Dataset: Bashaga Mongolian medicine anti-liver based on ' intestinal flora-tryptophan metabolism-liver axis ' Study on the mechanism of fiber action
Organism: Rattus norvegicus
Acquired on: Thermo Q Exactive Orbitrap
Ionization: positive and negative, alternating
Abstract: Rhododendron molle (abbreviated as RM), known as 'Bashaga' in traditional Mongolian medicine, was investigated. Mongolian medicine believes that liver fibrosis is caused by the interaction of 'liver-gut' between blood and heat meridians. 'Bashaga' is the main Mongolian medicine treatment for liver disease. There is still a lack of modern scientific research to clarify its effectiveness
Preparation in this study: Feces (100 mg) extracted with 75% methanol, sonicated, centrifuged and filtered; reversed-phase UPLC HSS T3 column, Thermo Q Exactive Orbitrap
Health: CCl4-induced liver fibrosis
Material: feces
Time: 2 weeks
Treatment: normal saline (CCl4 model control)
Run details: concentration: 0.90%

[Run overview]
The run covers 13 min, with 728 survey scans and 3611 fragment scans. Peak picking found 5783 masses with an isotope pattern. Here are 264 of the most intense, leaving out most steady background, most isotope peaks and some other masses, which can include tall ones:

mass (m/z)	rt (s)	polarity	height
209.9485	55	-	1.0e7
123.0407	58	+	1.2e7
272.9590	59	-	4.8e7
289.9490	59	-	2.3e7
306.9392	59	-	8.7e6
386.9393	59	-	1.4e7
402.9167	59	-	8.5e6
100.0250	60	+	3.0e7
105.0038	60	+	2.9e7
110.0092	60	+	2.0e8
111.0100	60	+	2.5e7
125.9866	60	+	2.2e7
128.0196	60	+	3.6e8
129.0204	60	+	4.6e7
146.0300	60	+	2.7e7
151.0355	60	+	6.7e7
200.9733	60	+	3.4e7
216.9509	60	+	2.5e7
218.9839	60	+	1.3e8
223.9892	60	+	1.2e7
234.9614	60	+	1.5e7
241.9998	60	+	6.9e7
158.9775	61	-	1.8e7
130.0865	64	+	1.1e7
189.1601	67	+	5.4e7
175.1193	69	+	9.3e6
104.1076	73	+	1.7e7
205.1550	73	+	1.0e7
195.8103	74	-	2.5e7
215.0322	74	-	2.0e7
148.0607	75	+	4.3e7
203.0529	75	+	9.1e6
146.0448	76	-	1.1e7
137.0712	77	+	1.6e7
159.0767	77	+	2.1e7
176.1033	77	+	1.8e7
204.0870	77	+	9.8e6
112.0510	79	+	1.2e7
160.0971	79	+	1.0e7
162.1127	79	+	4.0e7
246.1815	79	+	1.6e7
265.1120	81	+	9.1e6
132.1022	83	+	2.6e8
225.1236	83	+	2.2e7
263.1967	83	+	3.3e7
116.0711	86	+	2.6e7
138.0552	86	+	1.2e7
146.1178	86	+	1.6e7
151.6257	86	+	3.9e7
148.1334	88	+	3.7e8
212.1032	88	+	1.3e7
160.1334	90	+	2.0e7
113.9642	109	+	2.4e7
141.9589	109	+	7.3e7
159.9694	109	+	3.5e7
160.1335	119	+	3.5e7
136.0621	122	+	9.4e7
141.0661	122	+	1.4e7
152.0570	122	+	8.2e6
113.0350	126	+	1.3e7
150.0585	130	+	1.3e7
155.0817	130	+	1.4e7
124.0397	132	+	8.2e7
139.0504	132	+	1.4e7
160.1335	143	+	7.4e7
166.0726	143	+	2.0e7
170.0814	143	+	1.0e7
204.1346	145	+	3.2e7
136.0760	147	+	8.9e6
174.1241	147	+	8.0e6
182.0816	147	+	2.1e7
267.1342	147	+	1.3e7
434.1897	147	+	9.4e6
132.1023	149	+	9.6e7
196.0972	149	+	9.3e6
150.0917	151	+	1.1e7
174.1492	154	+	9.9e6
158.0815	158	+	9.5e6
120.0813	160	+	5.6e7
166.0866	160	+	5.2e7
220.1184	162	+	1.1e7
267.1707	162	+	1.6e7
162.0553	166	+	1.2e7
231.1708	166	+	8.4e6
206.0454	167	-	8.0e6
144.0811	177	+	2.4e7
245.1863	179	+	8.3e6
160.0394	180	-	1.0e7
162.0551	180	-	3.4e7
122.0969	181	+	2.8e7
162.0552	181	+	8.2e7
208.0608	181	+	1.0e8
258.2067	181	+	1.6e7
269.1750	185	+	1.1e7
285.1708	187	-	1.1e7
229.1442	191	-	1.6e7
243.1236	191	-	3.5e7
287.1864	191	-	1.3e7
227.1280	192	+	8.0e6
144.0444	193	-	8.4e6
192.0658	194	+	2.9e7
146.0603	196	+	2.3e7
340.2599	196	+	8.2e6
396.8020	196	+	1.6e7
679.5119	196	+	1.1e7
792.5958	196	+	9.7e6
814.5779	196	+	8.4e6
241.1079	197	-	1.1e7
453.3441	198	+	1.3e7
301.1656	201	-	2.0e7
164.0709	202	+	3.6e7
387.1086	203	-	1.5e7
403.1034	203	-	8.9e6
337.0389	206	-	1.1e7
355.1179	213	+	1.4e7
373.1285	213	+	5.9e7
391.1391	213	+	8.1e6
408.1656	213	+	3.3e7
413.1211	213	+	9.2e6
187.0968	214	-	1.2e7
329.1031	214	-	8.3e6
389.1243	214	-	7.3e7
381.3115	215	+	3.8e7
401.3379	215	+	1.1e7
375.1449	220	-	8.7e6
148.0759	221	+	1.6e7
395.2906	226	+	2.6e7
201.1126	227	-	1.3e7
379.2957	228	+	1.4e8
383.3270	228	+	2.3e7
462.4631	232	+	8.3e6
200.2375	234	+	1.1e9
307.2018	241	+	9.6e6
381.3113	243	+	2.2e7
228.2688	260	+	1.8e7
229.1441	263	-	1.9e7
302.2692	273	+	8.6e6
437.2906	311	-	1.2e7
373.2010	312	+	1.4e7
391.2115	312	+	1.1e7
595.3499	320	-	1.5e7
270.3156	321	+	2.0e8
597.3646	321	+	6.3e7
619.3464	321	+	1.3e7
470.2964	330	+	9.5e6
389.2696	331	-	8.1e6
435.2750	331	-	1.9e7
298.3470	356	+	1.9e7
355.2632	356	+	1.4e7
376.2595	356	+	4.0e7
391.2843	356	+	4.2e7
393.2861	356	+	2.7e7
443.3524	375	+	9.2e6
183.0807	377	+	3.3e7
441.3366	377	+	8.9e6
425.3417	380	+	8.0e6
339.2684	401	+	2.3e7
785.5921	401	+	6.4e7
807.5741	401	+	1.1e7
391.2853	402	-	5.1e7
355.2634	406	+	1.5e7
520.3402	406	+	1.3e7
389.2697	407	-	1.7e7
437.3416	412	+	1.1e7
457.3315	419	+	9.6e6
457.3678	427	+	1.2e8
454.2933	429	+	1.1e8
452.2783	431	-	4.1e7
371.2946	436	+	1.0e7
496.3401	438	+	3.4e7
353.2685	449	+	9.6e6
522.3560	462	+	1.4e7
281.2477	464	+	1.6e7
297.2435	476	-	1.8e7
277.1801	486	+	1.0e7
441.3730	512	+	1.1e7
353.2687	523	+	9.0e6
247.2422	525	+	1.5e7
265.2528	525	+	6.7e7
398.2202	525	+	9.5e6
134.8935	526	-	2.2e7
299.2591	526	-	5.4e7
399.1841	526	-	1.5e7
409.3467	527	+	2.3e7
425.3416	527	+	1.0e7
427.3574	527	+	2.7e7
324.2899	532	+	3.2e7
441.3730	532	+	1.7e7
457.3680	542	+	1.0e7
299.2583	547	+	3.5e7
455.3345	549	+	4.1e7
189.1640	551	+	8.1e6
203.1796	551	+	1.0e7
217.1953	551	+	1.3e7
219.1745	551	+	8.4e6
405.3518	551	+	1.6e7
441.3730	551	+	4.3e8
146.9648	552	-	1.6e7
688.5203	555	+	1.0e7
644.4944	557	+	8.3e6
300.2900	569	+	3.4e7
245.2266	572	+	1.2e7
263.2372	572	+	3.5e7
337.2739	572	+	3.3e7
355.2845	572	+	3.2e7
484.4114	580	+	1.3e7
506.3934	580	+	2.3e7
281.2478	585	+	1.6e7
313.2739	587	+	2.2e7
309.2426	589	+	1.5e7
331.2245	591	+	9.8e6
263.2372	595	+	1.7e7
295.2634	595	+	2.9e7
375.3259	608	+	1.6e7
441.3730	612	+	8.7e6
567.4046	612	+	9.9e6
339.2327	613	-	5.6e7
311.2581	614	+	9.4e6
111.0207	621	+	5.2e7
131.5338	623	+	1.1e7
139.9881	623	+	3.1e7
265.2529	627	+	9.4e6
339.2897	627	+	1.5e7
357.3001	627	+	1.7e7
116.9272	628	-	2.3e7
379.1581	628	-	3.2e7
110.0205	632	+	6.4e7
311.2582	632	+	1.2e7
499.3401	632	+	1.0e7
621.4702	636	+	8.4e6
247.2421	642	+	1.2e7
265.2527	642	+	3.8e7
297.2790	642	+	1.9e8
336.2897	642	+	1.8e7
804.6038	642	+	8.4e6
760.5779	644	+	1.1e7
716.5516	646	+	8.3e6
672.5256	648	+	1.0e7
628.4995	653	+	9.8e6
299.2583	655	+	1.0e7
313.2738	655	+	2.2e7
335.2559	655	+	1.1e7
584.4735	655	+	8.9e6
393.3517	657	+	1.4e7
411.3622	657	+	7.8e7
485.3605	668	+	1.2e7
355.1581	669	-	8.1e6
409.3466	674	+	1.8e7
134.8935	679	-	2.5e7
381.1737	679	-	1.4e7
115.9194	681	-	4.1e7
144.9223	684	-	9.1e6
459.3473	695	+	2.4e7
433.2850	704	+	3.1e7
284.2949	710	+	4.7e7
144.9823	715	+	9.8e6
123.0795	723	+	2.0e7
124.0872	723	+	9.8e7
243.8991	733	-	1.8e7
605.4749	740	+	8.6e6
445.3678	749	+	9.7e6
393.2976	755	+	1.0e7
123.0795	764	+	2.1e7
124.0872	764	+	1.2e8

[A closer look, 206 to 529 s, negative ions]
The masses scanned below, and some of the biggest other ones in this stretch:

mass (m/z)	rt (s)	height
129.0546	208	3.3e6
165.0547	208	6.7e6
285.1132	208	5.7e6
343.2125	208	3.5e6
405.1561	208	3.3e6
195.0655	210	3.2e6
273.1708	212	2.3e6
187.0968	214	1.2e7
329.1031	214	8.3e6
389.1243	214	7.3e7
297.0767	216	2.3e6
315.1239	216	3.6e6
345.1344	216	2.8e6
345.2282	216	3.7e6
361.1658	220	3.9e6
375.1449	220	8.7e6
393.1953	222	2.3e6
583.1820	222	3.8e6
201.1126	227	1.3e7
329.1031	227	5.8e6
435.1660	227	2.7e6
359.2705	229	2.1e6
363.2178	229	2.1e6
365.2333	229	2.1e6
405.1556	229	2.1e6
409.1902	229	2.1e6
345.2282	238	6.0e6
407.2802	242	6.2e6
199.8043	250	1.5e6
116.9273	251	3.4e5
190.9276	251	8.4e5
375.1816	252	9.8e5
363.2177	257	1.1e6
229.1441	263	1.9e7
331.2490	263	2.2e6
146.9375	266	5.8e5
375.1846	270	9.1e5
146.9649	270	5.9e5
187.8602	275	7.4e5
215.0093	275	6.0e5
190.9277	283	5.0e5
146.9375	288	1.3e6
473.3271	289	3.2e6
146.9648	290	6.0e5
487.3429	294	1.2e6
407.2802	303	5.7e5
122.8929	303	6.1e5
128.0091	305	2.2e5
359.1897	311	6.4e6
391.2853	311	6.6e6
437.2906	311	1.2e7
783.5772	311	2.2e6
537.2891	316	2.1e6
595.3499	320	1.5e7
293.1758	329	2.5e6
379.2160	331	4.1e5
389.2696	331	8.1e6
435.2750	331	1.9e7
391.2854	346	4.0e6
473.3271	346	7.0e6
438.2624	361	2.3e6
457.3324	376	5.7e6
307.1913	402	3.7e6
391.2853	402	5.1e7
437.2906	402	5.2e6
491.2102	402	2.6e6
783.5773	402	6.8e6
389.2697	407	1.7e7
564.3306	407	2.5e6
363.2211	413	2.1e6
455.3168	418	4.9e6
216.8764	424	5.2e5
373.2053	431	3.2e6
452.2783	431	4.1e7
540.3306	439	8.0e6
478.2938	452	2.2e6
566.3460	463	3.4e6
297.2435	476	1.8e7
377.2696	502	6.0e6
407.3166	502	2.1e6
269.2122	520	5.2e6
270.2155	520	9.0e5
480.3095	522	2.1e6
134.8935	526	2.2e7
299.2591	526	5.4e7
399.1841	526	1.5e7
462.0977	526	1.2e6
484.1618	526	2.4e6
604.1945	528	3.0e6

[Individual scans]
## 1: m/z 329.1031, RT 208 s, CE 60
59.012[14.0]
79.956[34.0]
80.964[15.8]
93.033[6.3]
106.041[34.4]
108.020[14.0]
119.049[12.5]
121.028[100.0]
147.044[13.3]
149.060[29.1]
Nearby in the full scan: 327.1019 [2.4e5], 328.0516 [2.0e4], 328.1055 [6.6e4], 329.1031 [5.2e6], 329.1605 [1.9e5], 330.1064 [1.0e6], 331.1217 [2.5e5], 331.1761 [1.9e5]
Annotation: Likely formula C18H18O6 ([M-H]-, ion C18H17O6-).

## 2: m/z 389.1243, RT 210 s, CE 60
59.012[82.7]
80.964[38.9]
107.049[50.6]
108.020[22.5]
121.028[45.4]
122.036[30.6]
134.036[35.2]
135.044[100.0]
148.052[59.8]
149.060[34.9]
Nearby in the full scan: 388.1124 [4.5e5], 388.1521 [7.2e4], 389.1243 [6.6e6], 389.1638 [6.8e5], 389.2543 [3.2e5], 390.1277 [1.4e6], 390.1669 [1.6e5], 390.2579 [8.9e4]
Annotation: Ion formula probably C20H21O8-. Another ion of the same compound would help confirm this.

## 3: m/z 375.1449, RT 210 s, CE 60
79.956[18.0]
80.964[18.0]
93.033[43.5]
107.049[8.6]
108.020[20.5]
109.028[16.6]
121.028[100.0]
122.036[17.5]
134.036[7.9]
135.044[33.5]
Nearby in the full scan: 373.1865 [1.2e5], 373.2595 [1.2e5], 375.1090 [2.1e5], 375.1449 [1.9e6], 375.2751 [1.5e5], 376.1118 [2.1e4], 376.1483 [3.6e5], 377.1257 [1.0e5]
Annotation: Ion formula probably C20H23O7-. Another ion of the same compound would help confirm this.

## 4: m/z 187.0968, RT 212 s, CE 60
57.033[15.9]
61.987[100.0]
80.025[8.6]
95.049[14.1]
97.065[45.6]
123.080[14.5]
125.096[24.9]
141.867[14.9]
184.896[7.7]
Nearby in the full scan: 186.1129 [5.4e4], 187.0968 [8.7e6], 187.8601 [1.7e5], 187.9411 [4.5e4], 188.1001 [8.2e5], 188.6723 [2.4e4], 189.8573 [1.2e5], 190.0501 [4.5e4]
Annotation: Ion formula probably C9H15O4-. Some main peaks are unassigned, so the spectrum may be mixed.

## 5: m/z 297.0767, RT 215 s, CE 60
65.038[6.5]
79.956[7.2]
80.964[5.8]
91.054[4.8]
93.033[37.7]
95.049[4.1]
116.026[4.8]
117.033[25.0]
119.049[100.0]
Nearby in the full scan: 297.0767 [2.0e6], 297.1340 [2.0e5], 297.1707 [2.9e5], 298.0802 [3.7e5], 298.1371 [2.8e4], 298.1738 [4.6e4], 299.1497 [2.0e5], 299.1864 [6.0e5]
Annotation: Ion formula probably C17H13O5-. Another ion of the same compound would help confirm this.

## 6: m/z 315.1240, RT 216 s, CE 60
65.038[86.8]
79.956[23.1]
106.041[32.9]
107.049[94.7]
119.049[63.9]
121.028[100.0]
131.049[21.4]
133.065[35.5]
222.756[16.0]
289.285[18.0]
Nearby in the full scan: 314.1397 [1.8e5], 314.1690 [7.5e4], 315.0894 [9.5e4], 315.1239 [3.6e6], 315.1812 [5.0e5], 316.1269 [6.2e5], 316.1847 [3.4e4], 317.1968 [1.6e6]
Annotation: The ion is C18H19O5-. Some main peaks are unassigned, so the spectrum may be mixed.

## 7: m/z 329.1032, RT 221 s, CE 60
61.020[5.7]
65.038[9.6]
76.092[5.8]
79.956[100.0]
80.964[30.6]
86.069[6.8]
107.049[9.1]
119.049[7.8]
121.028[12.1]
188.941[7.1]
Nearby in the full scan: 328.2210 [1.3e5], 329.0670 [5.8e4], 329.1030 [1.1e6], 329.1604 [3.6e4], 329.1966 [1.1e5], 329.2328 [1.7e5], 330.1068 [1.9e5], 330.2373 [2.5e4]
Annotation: Ion formula probably C18H17O6-. This scan alone may not settle the call. Some main peaks are unassigned, so the spectrum may be mixed.

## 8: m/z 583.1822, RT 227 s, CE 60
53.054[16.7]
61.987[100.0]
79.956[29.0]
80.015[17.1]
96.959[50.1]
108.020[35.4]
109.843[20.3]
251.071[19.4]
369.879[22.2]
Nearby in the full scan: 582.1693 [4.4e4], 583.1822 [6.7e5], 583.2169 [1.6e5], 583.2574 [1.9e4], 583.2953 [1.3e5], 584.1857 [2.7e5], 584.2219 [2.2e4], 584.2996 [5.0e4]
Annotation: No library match. Formula: undetermined. Fragments with one fitting formula: 108.020 C4H2N3O-, 80.015 C4H2NO-.

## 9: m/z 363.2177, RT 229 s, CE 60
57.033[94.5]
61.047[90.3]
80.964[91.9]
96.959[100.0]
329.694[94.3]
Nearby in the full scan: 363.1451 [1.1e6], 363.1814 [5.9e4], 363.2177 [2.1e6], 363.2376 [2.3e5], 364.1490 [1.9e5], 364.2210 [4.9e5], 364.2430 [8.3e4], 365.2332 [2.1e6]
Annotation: Ion formula probably C21H31O5-. Some main peaks are unassigned, so the spectrum may be mixed.

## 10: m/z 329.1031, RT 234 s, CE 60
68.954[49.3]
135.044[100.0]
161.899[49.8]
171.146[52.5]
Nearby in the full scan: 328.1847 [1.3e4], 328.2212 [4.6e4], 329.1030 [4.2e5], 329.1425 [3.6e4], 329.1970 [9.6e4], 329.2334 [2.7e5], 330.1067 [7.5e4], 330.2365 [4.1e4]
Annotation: Ion formula probably C18H17O6-. Some main peaks are unassigned, so the spectrum may be mixed.

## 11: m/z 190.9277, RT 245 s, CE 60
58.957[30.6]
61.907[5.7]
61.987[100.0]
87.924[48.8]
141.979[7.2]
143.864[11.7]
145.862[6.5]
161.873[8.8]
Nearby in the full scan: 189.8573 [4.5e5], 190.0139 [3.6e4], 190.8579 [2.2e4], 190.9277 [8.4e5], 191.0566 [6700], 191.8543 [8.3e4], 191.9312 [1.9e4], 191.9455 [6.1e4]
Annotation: Likely inorganic or metal-containing ion. (p = 0.80)

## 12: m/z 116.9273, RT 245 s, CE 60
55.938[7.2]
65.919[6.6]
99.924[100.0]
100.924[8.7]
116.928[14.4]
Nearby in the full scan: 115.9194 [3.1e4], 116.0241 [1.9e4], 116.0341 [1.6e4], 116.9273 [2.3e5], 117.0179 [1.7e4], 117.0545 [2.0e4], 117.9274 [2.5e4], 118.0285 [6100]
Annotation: Likely inorganic or metal-containing ion. (p = 0.65)

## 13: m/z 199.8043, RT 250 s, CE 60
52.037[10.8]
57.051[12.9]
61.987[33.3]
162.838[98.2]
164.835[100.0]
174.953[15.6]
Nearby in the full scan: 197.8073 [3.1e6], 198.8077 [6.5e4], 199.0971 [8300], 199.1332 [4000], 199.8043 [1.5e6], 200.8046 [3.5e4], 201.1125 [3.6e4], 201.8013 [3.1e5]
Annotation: Likely inorganic or metal-containing ion. This scan alone may not settle the call. (p = 0.78)

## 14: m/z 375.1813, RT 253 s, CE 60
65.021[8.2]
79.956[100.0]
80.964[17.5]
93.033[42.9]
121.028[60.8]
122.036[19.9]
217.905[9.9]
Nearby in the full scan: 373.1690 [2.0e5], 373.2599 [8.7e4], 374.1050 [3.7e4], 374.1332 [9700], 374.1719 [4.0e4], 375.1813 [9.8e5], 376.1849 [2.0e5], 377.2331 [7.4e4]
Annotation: Ion formula probably C21H27O6-.

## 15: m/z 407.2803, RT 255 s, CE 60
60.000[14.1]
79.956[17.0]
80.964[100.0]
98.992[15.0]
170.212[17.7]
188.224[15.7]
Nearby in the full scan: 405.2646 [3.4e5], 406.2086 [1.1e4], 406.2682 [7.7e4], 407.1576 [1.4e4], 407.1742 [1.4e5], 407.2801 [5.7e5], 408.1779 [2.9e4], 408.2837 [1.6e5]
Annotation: Ion formula probably C24H39O5-. Some main peaks are unassigned, so the spectrum may be mixed.

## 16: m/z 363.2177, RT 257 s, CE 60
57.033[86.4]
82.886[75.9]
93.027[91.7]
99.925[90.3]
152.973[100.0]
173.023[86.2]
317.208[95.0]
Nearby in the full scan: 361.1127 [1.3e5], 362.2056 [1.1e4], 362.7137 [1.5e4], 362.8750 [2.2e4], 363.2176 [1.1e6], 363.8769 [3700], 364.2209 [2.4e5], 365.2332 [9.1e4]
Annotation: The ion is C21H31O5-. Some main peaks are unassigned, so the spectrum may be mixed.

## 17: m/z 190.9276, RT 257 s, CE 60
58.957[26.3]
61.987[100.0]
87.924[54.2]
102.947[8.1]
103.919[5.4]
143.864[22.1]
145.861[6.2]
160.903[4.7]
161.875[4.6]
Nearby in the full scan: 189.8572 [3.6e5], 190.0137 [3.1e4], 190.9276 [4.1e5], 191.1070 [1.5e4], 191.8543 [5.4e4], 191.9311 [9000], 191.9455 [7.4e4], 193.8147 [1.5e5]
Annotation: Likely inorganic or metal-containing ion. (p = 0.80)

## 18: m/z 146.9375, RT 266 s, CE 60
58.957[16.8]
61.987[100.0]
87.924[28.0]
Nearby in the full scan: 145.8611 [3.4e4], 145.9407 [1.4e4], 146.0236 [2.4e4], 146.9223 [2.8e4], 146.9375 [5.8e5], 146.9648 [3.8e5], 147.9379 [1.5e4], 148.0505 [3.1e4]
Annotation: Likely inorganic or metal-containing ion. (p = 0.80)

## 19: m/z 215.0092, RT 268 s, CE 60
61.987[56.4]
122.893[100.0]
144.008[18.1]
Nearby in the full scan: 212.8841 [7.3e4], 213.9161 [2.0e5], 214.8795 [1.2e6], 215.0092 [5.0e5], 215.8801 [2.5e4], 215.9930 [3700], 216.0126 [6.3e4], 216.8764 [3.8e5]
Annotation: Likely inorganic or metal-containing ion. (p = 0.80) The spectrum may be mixed.

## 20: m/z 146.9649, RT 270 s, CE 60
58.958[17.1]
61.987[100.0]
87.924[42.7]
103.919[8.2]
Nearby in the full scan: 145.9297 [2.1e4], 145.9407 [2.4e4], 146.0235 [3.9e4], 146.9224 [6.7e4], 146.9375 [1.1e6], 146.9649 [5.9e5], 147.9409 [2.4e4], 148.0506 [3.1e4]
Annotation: Likely inorganic or metal-containing ion. (p = 0.80) The spectrum may be mixed.

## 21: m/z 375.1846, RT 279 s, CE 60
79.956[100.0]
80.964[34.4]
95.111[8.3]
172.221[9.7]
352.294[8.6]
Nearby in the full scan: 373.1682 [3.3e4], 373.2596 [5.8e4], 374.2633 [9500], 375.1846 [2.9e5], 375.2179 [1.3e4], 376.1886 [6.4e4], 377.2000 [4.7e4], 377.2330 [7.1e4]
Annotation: Ion formula probably C18H31O6S-. This scan alone may not settle the call.

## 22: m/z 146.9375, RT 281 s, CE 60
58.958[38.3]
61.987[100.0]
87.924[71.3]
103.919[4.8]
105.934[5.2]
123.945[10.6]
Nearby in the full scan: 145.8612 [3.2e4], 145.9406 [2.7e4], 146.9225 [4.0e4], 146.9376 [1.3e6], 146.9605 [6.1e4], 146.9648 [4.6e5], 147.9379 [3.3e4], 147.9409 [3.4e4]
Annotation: Likely inorganic or metal-containing ion. (p = 0.80)

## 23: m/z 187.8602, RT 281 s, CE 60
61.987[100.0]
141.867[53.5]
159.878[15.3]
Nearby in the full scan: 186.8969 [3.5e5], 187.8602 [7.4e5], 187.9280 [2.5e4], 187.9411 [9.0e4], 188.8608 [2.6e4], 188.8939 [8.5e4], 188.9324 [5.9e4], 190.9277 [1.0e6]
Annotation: Likely inorganic or metal-containing ion. (p = 0.80)

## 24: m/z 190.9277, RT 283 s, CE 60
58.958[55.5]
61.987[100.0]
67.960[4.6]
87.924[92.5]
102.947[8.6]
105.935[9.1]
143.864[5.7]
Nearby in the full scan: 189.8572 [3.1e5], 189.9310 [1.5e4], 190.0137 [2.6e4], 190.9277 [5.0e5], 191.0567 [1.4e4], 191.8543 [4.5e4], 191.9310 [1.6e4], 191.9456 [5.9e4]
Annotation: Likely inorganic or metal-containing ion. (p = 0.80)

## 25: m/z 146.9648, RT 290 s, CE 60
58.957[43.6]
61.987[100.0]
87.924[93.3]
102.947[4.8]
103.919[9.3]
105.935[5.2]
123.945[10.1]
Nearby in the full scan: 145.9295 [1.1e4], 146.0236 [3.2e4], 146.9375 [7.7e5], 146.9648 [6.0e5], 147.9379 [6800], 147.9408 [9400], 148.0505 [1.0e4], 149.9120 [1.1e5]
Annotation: Likely inorganic or metal-containing ion. (p = 0.80) The spectrum may be mixed.

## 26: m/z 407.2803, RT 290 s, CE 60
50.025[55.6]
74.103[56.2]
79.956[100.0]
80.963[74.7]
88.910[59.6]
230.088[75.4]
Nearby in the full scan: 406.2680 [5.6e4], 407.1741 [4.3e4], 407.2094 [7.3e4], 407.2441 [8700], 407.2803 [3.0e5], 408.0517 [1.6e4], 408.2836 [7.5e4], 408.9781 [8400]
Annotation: Ion formula probably C24H39O5-. Some main peaks are unassigned, so the spectrum may be mixed.

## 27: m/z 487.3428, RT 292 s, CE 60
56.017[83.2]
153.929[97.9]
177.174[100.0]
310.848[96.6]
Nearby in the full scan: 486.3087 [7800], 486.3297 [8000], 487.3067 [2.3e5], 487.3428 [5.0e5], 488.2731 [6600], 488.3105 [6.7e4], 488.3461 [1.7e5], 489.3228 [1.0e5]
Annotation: Ion formula probably C30H47O5-. Some main peaks are unassigned, so the spectrum may be mixed.

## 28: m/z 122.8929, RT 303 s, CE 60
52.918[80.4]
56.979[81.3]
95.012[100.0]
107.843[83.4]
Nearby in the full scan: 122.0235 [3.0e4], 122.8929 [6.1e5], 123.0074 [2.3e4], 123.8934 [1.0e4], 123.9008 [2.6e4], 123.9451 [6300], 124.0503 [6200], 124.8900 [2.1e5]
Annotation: Likely inorganic or metal-containing ion. (p = 0.65)

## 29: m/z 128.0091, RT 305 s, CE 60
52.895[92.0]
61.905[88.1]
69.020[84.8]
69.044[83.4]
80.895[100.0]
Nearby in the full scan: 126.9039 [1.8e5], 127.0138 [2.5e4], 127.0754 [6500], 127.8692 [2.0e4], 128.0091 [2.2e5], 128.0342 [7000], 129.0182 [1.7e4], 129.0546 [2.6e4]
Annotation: Likely inorganic or metal-containing ion. (p = 0.65)

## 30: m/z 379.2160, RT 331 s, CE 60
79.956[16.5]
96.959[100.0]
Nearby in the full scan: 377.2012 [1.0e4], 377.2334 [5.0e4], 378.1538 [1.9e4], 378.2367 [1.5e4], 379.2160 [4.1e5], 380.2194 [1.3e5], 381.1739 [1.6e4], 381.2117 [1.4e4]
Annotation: Ion formula probably C18H35O6S-.

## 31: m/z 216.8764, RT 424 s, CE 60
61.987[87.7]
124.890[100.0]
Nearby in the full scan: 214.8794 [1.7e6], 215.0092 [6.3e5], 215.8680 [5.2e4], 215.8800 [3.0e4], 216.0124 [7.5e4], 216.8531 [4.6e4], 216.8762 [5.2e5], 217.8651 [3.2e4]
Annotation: Likely inorganic or metal-containing ion. (p = 0.65)

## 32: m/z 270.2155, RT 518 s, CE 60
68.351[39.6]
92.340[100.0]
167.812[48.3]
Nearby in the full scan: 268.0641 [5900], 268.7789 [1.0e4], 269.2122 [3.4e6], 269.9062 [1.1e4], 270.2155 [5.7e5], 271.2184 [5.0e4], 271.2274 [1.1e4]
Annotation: Ion formula probably C16H29O3-. The selected precursor is its M+1 isotope peak.

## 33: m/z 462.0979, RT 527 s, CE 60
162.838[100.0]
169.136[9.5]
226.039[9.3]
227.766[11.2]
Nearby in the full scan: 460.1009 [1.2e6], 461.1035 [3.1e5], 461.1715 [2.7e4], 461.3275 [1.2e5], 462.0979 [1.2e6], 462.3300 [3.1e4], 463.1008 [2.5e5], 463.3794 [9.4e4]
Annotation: Likely inorganic or metal-containing ion. (p = 0.65)

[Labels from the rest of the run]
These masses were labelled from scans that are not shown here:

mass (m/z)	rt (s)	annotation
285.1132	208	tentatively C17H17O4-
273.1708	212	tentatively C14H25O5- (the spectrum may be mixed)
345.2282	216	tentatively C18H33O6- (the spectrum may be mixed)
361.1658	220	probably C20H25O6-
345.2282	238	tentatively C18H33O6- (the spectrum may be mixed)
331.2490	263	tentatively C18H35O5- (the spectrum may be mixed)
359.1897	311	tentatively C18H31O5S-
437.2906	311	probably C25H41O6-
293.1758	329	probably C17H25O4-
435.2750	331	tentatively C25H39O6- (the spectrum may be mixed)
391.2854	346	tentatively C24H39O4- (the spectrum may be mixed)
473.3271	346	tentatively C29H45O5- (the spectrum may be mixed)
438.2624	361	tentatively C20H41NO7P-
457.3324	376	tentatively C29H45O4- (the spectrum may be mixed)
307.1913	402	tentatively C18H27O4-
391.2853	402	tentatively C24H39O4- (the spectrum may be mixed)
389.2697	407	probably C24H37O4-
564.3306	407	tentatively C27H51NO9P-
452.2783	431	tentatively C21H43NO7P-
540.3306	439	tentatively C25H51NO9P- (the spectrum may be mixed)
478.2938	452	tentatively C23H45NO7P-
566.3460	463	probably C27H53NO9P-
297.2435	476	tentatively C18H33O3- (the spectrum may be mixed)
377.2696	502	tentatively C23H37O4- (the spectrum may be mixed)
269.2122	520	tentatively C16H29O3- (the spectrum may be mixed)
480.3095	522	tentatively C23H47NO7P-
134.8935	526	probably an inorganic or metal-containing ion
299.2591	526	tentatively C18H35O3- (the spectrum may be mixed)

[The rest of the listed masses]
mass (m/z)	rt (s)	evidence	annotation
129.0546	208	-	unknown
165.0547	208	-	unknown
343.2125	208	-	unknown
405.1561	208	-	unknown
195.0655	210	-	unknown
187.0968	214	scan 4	tentatively C9H15O4- (the spectrum may be mixed)
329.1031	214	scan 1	probably C18H18O6 [M-H]-
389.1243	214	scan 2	tentatively C20H21O8-
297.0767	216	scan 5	tentatively C17H13O5-
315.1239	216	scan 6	probably C18H19O5- (the spectrum may be mixed)
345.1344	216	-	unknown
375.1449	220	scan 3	tentatively C20H23O7-
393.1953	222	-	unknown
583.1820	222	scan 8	unknown
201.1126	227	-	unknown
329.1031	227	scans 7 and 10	tentatively C18H17O6- (the spectrum may be mixed)
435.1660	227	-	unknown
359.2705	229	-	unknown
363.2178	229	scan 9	tentatively C21H31O5- (the spectrum may be mixed)
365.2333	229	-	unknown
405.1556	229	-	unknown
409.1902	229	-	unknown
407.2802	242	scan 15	tentatively C24H39O5- (the spectrum may be mixed)
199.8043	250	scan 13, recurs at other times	probably an inorganic or metal-containing ion (perhaps background, or a peak's tail)
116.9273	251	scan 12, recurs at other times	probably an inorganic or metal-containing ion (perhaps background, or a peak's tail)
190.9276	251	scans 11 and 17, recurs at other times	probably an inorganic or metal-containing ion (perhaps background, or a peak's tail)
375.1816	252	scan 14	tentatively C21H27O6-
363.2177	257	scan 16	probably C21H31O5- (the spectrum may be mixed)
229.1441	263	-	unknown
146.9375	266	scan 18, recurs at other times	probably an inorganic or metal-containing ion (perhaps background, or a peak's tail)
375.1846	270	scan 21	tentatively C18H31O6S-
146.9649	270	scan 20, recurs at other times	probably an inorganic or metal-containing ion (perhaps background, or a peak's tail)
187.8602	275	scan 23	probably an inorganic or metal-containing ion
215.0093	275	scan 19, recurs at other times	probably an inorganic or metal-containing ion (perhaps background, or a peak's tail)
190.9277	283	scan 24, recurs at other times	probably an inorganic or metal-containing ion (perhaps background, or a peak's tail)
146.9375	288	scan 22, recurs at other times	probably an inorganic or metal-containing ion (perhaps background, or a peak's tail)
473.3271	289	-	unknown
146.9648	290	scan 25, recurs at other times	probably an inorganic or metal-containing ion (perhaps background, or a peak's tail)
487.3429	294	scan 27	tentatively C30H47O5- (the spectrum may be mixed)
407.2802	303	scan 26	tentatively C24H39O5- (the spectrum may be mixed)
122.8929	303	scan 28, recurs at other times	probably an inorganic or metal-containing ion (perhaps background, or a peak's tail)
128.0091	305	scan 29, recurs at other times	probably an inorganic or metal-containing ion (perhaps background, or a peak's tail)
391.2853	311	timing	probably [M-H]- of the molecule that gives 437.2906 (C24H40O4)
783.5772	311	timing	probably [2M-H]- of the molecule that gives 437.2906 (C24H40O4)
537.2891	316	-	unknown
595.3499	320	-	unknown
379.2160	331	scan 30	tentatively C18H35O6S-
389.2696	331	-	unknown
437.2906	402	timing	probably [M+HCOO]- of the molecule that gives 391.2853 (tentatively C24H40O4)
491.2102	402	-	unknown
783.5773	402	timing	probably [2M-H]- of the molecule that gives 391.2853 (tentatively C24H40O4)
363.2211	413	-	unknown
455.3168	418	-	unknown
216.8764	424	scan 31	probably an inorganic or metal-containing ion
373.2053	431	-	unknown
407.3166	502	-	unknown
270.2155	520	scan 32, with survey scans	probably an isotope peak of 269.2122
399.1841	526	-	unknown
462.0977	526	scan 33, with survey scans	probably an isotope peak of 460.1009
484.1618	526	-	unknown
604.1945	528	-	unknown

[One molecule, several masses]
- At 311 s, 3 masses probably come from one molecule, C24H40O4: 437.2906 [M+HCOO]-, 391.2853 [M-H]- and 783.5772 [2M-H]-.
- At 402 s, 3 masses probably come from one molecule, C24H40O4: 391.2853 [M-H]-, 437.2906 [M+HCOO]- and 783.5773 [2M-H]-.